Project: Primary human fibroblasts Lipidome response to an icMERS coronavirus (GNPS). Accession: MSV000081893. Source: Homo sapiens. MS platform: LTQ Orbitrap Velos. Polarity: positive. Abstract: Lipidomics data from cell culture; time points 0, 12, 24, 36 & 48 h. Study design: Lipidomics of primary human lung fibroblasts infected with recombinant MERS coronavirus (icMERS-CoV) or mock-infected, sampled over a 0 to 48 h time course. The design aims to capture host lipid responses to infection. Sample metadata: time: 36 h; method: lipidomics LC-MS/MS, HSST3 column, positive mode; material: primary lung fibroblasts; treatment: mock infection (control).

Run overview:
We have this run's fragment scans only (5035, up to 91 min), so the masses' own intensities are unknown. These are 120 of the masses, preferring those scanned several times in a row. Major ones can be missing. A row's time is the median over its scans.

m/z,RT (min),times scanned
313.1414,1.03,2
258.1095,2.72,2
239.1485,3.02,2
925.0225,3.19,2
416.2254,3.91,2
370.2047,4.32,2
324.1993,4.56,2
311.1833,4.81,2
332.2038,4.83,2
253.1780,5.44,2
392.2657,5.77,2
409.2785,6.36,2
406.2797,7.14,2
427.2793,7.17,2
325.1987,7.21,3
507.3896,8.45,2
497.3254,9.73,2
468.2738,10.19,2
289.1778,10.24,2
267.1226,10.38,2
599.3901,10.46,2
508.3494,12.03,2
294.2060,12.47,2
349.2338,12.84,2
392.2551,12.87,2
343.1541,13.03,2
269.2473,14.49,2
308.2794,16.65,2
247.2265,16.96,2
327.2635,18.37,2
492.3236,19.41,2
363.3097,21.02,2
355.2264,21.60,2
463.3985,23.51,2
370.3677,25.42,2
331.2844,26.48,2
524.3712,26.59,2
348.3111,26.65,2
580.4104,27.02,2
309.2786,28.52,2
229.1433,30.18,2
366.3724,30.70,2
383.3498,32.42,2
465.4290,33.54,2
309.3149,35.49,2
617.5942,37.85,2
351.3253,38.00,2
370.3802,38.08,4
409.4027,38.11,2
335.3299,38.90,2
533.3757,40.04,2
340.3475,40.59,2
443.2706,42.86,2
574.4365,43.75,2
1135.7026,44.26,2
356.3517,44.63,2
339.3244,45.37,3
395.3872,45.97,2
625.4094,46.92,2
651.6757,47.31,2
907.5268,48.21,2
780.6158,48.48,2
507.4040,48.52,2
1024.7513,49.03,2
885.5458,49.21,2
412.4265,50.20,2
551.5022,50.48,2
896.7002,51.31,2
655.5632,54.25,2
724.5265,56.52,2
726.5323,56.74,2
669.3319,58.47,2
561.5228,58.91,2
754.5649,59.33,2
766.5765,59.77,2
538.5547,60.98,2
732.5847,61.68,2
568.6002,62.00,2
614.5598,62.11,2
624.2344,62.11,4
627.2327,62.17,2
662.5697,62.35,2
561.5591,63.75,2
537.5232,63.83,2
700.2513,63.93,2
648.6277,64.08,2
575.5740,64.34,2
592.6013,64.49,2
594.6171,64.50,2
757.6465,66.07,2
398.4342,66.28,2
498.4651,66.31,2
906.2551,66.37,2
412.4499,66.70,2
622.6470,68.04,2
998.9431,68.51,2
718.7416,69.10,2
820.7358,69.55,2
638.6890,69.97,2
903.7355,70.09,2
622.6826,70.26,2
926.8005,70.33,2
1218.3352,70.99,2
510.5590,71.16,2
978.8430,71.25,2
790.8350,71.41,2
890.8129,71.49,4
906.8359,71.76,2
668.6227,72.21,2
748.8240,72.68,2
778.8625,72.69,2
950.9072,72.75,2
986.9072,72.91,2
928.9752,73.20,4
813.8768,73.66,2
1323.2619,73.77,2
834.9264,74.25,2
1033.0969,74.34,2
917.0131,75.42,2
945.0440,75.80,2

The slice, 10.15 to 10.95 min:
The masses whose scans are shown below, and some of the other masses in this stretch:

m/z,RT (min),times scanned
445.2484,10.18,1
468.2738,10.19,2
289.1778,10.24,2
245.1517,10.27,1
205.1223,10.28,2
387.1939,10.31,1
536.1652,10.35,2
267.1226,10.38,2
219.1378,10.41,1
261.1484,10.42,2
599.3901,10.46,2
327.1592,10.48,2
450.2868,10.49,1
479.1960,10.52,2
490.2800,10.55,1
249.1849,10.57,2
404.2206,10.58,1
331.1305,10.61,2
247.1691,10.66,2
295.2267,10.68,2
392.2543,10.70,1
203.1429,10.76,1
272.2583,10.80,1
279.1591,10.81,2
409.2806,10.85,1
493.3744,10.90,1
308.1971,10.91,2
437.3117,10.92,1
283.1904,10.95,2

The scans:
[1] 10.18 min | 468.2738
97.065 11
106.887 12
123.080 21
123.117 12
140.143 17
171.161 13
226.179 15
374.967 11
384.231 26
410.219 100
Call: Small ions: 140.143 C9H18N+, 123.117 C9H15+, 97.065 C6H9O+. No confident formula. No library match.

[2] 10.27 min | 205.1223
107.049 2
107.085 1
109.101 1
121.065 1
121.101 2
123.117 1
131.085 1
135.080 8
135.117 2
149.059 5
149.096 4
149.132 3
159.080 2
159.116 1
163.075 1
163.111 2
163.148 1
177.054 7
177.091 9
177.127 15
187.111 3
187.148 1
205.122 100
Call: Ion C13H17O2+, likely [M+H]+ of C13H16O2; structure open.
Annotated peaks: 107.049 C7H7O+ loss of C6H10O | 107.085 C8H11+ loss of C5H6O2 | 109.101 C8H13+ loss of C5H4O2 | 121.065 C8H9O+ loss of C5H8O | 121.101 C9H13+ loss of C4H4O2 | 123.117 C9H15+ loss of C4H2O2 | 135.080 C9H11O+ loss of C4H6O | 135.117 C10H15+ loss of C3H2O2 | 149.059 C9H9O2+ loss of C4H8 | 149.096 C10H13O+ loss of C3H4O | 149.132 C11H17+ loss of C2O2 | 159.080 C11H11O+ loss of C2H6O | 159.116 C12H15+ loss of CH2O2 | 163.075 C10H11O2+ loss of C3H6 | 163.111 C11H15O+ loss of C2H2O | 177.091 C11H13O2+ loss of C2H4 | 177.127 C12H17O+ loss of CO | 187.111 C13H15O+ loss of H2O | 205.122 C13H17O2+ (precursor)

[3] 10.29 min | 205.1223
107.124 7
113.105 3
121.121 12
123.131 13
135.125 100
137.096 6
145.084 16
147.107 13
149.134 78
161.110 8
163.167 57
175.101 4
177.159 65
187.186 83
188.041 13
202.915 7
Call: The ion is C13H17O2+. A better scan would help confirm this. Some main peaks are unassigned, so the spectrum may be mixed.

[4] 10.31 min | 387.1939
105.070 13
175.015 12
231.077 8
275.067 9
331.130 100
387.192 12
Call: Mass differences fit C4H8 to 331.130. Small ions: 105.070 C8H9+. No confident formula. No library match.

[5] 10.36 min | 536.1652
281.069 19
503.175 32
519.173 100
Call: Reads as siloxane background ion. A better scan would help confirm this.

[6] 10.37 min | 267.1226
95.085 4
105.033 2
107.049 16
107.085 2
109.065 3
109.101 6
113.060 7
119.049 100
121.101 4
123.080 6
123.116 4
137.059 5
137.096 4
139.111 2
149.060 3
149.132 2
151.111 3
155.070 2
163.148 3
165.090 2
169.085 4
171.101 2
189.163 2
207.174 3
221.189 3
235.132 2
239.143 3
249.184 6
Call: Ion C14H19O5+, likely [M+H]+ of C14H18O5; structure open.
Annotated peaks: 107.049 C7H7O+ loss of C7H12O4 | 109.101 C8H13+ loss of C6H6O5 | 113.060 C6H9O2+ loss of C8H10O3 | 119.049 C8H7O+ loss of C6H12O4 | 123.080 C8H11O+ loss of C6H8O4 | 123.116 C9H15+ loss of C5H4O5 | 137.059 C8H9O2+ loss of C6H10O3 | 169.085 C9H13O3+ loss of C5H6O2

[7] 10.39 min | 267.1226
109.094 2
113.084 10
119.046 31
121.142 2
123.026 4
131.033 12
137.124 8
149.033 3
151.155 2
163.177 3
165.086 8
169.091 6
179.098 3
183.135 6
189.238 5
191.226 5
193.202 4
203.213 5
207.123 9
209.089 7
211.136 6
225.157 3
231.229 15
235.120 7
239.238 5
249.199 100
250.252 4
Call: Ion formula probably C14H19O5+. A better scan would help confirm this. Some main peaks are unassigned, so the spectrum may be mixed.

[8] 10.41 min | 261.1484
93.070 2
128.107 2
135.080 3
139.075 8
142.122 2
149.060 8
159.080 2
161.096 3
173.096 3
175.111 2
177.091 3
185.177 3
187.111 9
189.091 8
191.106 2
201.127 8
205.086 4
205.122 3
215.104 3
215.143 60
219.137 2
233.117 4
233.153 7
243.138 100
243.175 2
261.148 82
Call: Ion C16H21O3+, likely [M+H]+ of C16H20O3; structure open.
Annotated peaks: 139.075 C8H11O2+ loss of C8H10O | 149.060 C9H9O2+ loss of C7H12O | 187.111 C13H15O+ loss of C3H6O2 | 189.091 C12H13O2+ loss of C4H8O | 201.127 C14H17O+ loss of C2H4O2 | 205.086 C12H13O3+ loss of C4H8 | 215.143 C15H19O+ loss of CH2O2 | 233.117 C14H17O3+ loss of C2H4 | 233.153 C15H21O2+ loss of CO | 243.138 C16H19O2+ loss of H2O | 261.148 C16H21O3+ (precursor)

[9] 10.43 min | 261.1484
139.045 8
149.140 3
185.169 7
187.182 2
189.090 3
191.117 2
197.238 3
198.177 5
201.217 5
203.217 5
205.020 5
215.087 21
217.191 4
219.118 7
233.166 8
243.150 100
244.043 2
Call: The ion is C16H21O3+. A better scan would help confirm this. Some main peaks are unassigned, so the spectrum may be mixed.

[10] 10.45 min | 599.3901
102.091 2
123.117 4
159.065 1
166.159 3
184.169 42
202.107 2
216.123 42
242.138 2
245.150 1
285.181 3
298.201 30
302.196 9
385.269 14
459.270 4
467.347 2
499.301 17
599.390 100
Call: Small ions: 166.159 C11H20N+, 123.117 C9H15+. Formula candidates: C31H55N2O9+ 0.09. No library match.

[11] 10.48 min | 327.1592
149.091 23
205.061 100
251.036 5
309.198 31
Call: The ion is C20H23O4+. A better scan would help confirm this. Some main peaks are unassigned, so the spectrum may be mixed.

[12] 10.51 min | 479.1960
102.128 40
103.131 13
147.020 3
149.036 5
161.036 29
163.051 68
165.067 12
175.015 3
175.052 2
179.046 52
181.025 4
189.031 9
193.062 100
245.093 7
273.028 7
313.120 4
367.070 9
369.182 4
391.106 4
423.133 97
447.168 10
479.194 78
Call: Ion formula probably C21H37O8P2+.
Annotated peaks: 149.036 C5H10O3P+ | 161.036 C6H10O3P+ | 163.051 C6H12O3P+ | 165.067 C6H14O3P+ | 179.046 C6H12O4P+ | 189.031 C7H10O4P+ | 193.062 C7H14O4P+ | 245.093 C11H18O4P+ | 273.028 C7H15O7P2+ | 367.070 C13H21O8P2+ loss of C8H16 | 369.182 C19H30O5P+ loss of C2H7O3P | 391.106 C16H25O7P2+ loss of C5H12O | 423.133 C17H29O8P2+ loss of C4H8 | 447.168 C20H33O7P2+ loss of CH4O | 479.194 C21H37O8P2+ (precursor)

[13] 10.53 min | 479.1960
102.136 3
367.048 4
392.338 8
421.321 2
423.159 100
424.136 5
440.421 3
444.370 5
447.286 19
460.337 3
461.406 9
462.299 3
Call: Formula candidates: C30H27N2O4+ 0.11. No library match.

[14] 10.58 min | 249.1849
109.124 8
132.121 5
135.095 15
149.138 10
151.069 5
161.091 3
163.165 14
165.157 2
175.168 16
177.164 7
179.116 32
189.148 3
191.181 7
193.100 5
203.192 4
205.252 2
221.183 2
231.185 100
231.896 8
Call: The ion is C16H25O2+. A better scan would help confirm this. Some main peaks are unassigned, so the spectrum may be mixed.

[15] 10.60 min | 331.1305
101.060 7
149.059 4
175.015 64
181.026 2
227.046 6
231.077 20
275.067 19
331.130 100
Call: Ion formula probably C15H24O6P+.
Structure candidates for C15H23O6P [M+H]+, most likely first: CCCCOP(=O)(OCC1(CO)COC1)Oc1ccccc1 (in silico), p=0.15 | other, p=0.85
Annotated peaks: 101.060 C5H9O2+ | 149.059 C9H9O2+ loss of C6H15O4P | 175.015 C6H8O4P+ loss of C9H16O2 | 227.046 C10H12O4P+ loss of C5H12O2 | 231.077 C10H16O4P+ loss of C5H8O2 | 275.067 C11H16O6P+ loss of C4H8 | 331.130 C15H24O6P+ (precursor)

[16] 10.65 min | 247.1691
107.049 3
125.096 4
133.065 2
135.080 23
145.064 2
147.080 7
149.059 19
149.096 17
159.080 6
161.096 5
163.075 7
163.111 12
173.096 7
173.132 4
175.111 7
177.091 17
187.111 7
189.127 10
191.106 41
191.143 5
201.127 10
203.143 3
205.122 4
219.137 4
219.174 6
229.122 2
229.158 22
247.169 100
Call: The ion is C16H23O2+.
Annotated peaks: 107.049 C7H7O+ loss of C9H16O | 125.096 C8H13O+ loss of C8H10O | 133.065 C9H9O+ loss of C7H14O | 135.080 C9H11O+ loss of C7H12O | 145.064 C10H9O+ loss of C6H14O | 147.080 C10H11O+ loss of C6H12O | 149.059 C9H9O2+ loss of C7H14 | 149.096 C10H13O+ loss of C6H10O | 159.080 C11H11O+ loss of C5H12O | 161.096 C11H13O+ loss of C5H10O | 163.075 C10H11O2+ loss of C6H12 | 163.111 C11H15O+ loss of C5H8O | 173.096 C12H13O+ loss of C4H10O | 173.132 C13H17+ loss of C3H6O2 | 175.111 C12H15O+ loss of C4H8O | 177.091 C11H13O2+ loss of C5H10 | 187.111 C13H15O+ loss of C3H8O | 189.127 C13H17O+ loss of C3H6O | 191.106 C12H15O2+ loss of C4H8 | 191.143 C13H19O+ loss of C3H4O | 201.127 C14H17O+ loss of C2H6O | 203.143 C14H19O+ loss of C2H4O | 205.122 C13H17O2+ loss of C3H6 | 219.137 C14H19O2+ loss of C2H4 | 219.174 C15H23O+ loss of CO | 229.158 C16H21O+ loss of H2O | 247.169 C16H23O2+ (precursor)

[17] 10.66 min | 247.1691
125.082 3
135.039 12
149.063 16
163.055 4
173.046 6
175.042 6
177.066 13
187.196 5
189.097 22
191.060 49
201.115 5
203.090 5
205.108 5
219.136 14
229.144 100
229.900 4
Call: The ion is C16H23O2+. A better scan would help confirm this. Some main peaks are unassigned, so the spectrum may be mixed.

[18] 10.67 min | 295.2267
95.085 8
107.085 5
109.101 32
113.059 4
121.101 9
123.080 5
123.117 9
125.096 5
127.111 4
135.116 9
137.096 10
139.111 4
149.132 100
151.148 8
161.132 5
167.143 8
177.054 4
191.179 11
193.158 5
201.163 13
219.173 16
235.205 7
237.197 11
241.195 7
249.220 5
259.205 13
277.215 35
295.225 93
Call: The ion is C18H31O3+.
Annotated peaks: 95.085 C7H11+ | 107.085 C8H11+ loss of C10H20O3 | 109.101 C8H13+ loss of C10H18O3 | 113.059 C6H9O2+ loss of C12H22O | 121.101 C9H13+ loss of C9H18O3 | 123.080 C8H11O+ loss of C10H20O2 | 123.117 C9H15+ loss of C9H16O3 | 125.096 C8H13O+ loss of C10H18O2 | 127.111 C8H15O+ loss of C10H16O2 | 135.116 C10H15+ loss of C8H16O3 | 137.096 C9H13O+ loss of C9H18O2 | 139.111 C9H15O+ loss of C9H16O2 | 149.132 C11H17+ loss of C7H14O3 | 151.148 C11H19+ loss of C7H12O3 | 161.132 C12H17+ loss of C6H14O3 | 167.143 C11H19O+ loss of C7H12O2 | 191.179 C14H23+ loss of C4H8O3 | 193.158 C13H21O+ loss of C5H10O2 | 201.163 C15H21+ | 219.173 C15H23O+ loss of C3H8O2 | 235.205 C16H27O+ loss of C2H4O2 | 241.195 C18H25+ loss of 3 H2O | 249.220 C17H29O+ loss of CH2O2 | 259.205 C18H27O+ loss of 2 H2O | 277.215 C18H29O2+ loss of H2O | 295.225 C18H31O3+ (precursor)

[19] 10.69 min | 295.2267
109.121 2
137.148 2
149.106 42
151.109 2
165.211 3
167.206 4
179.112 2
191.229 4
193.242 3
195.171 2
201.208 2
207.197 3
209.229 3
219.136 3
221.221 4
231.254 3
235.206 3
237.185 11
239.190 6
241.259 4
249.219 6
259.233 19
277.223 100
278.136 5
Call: The ion is C18H31O3+. A better scan would help confirm this. Some main peaks are unassigned, so the spectrum may be mixed.

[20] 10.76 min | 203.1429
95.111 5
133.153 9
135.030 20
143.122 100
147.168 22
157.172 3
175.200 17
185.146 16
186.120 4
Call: Ion formula probably C14H19O+. A better scan would help confirm this. Some main peaks are unassigned, so the spectrum may be mixed.

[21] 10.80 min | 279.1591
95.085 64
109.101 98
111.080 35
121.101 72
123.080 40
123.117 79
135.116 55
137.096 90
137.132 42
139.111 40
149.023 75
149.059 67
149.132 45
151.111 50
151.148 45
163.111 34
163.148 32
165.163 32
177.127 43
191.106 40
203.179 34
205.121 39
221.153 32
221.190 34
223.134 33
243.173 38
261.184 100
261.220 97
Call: Ion formula probably C16H23O4+.
Annotated peaks: 95.085 C7H11+ loss of C9H12O4 | 109.101 C8H13+ loss of C8H10O4 | 111.080 C7H11O+ loss of C9H12O3 | 121.101 C9H13+ loss of C7H10O4 | 123.080 C8H11O+ loss of C8H12O3 | 123.117 C9H15+ loss of C7H8O4 | 135.116 C10H15+ loss of C6H8O4 | 137.096 C9H13O+ loss of C7H10O3 | 137.132 C10H17+ loss of C6H6O4 | 139.111 C9H15O+ loss of C7H8O3 | 149.023 C8H5O3+ loss of C8H18O | 149.059 C9H9O2+ loss of C7H14O2 | 149.132 C11H17+ loss of C5H6O4 | 151.111 C10H15O+ loss of C6H8O3 | 151.148 C11H19+ loss of C5H4O4 | 163.111 C11H15O+ loss of C5H8O3 | 163.148 C12H19+ loss of C4H4O4 | 165.163 C12H21+ loss of C4H2O4 | 177.127 C12H17O+ loss of C4H6O3 | 191.106 C12H15O2+ loss of C4H8O2 | 205.121 C13H17O2+ loss of C3H6O2 | 221.153 C14H21O2+ loss of C2H2O2

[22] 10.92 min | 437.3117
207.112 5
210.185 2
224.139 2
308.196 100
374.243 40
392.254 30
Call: Mass differences fit C2H7N to 392.254. Formula candidates: C23H41N4O4+ 0.27. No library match.

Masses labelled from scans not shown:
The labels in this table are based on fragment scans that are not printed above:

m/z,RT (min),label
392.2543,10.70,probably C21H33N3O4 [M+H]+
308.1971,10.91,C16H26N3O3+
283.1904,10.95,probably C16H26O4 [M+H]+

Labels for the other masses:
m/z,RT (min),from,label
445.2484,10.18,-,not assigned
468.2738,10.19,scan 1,not assigned
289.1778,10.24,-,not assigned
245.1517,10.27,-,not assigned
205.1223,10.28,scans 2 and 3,probably C13H16O2 [M+H]+
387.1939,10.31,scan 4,not assigned
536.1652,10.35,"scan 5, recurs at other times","probably a siloxane background ion (perhaps background, or a peak's tail)"
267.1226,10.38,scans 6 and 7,probably C14H18O5 [M+H]+
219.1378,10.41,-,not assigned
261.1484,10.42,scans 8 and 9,probably C16H20O3 [M+H]+
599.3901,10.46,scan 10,not assigned
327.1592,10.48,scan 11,probably C20H23O4+ (the spectrum may be mixed)
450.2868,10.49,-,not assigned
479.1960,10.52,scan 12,tentatively C21H37O8P2+
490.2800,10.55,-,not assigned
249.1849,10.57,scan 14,probably C16H25O2+ (the spectrum may be mixed)
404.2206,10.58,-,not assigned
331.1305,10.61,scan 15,tentatively C15H24O6P+
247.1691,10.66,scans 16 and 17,C16H23O2+
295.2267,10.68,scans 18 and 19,C18H31O3+
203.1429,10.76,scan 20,tentatively C14H19O+ (the spectrum may be mixed)
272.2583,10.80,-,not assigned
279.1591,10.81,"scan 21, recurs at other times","tentatively C16H23O4+ (perhaps background, or a peak's tail)"
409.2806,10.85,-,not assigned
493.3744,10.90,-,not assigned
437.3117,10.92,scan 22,not assigned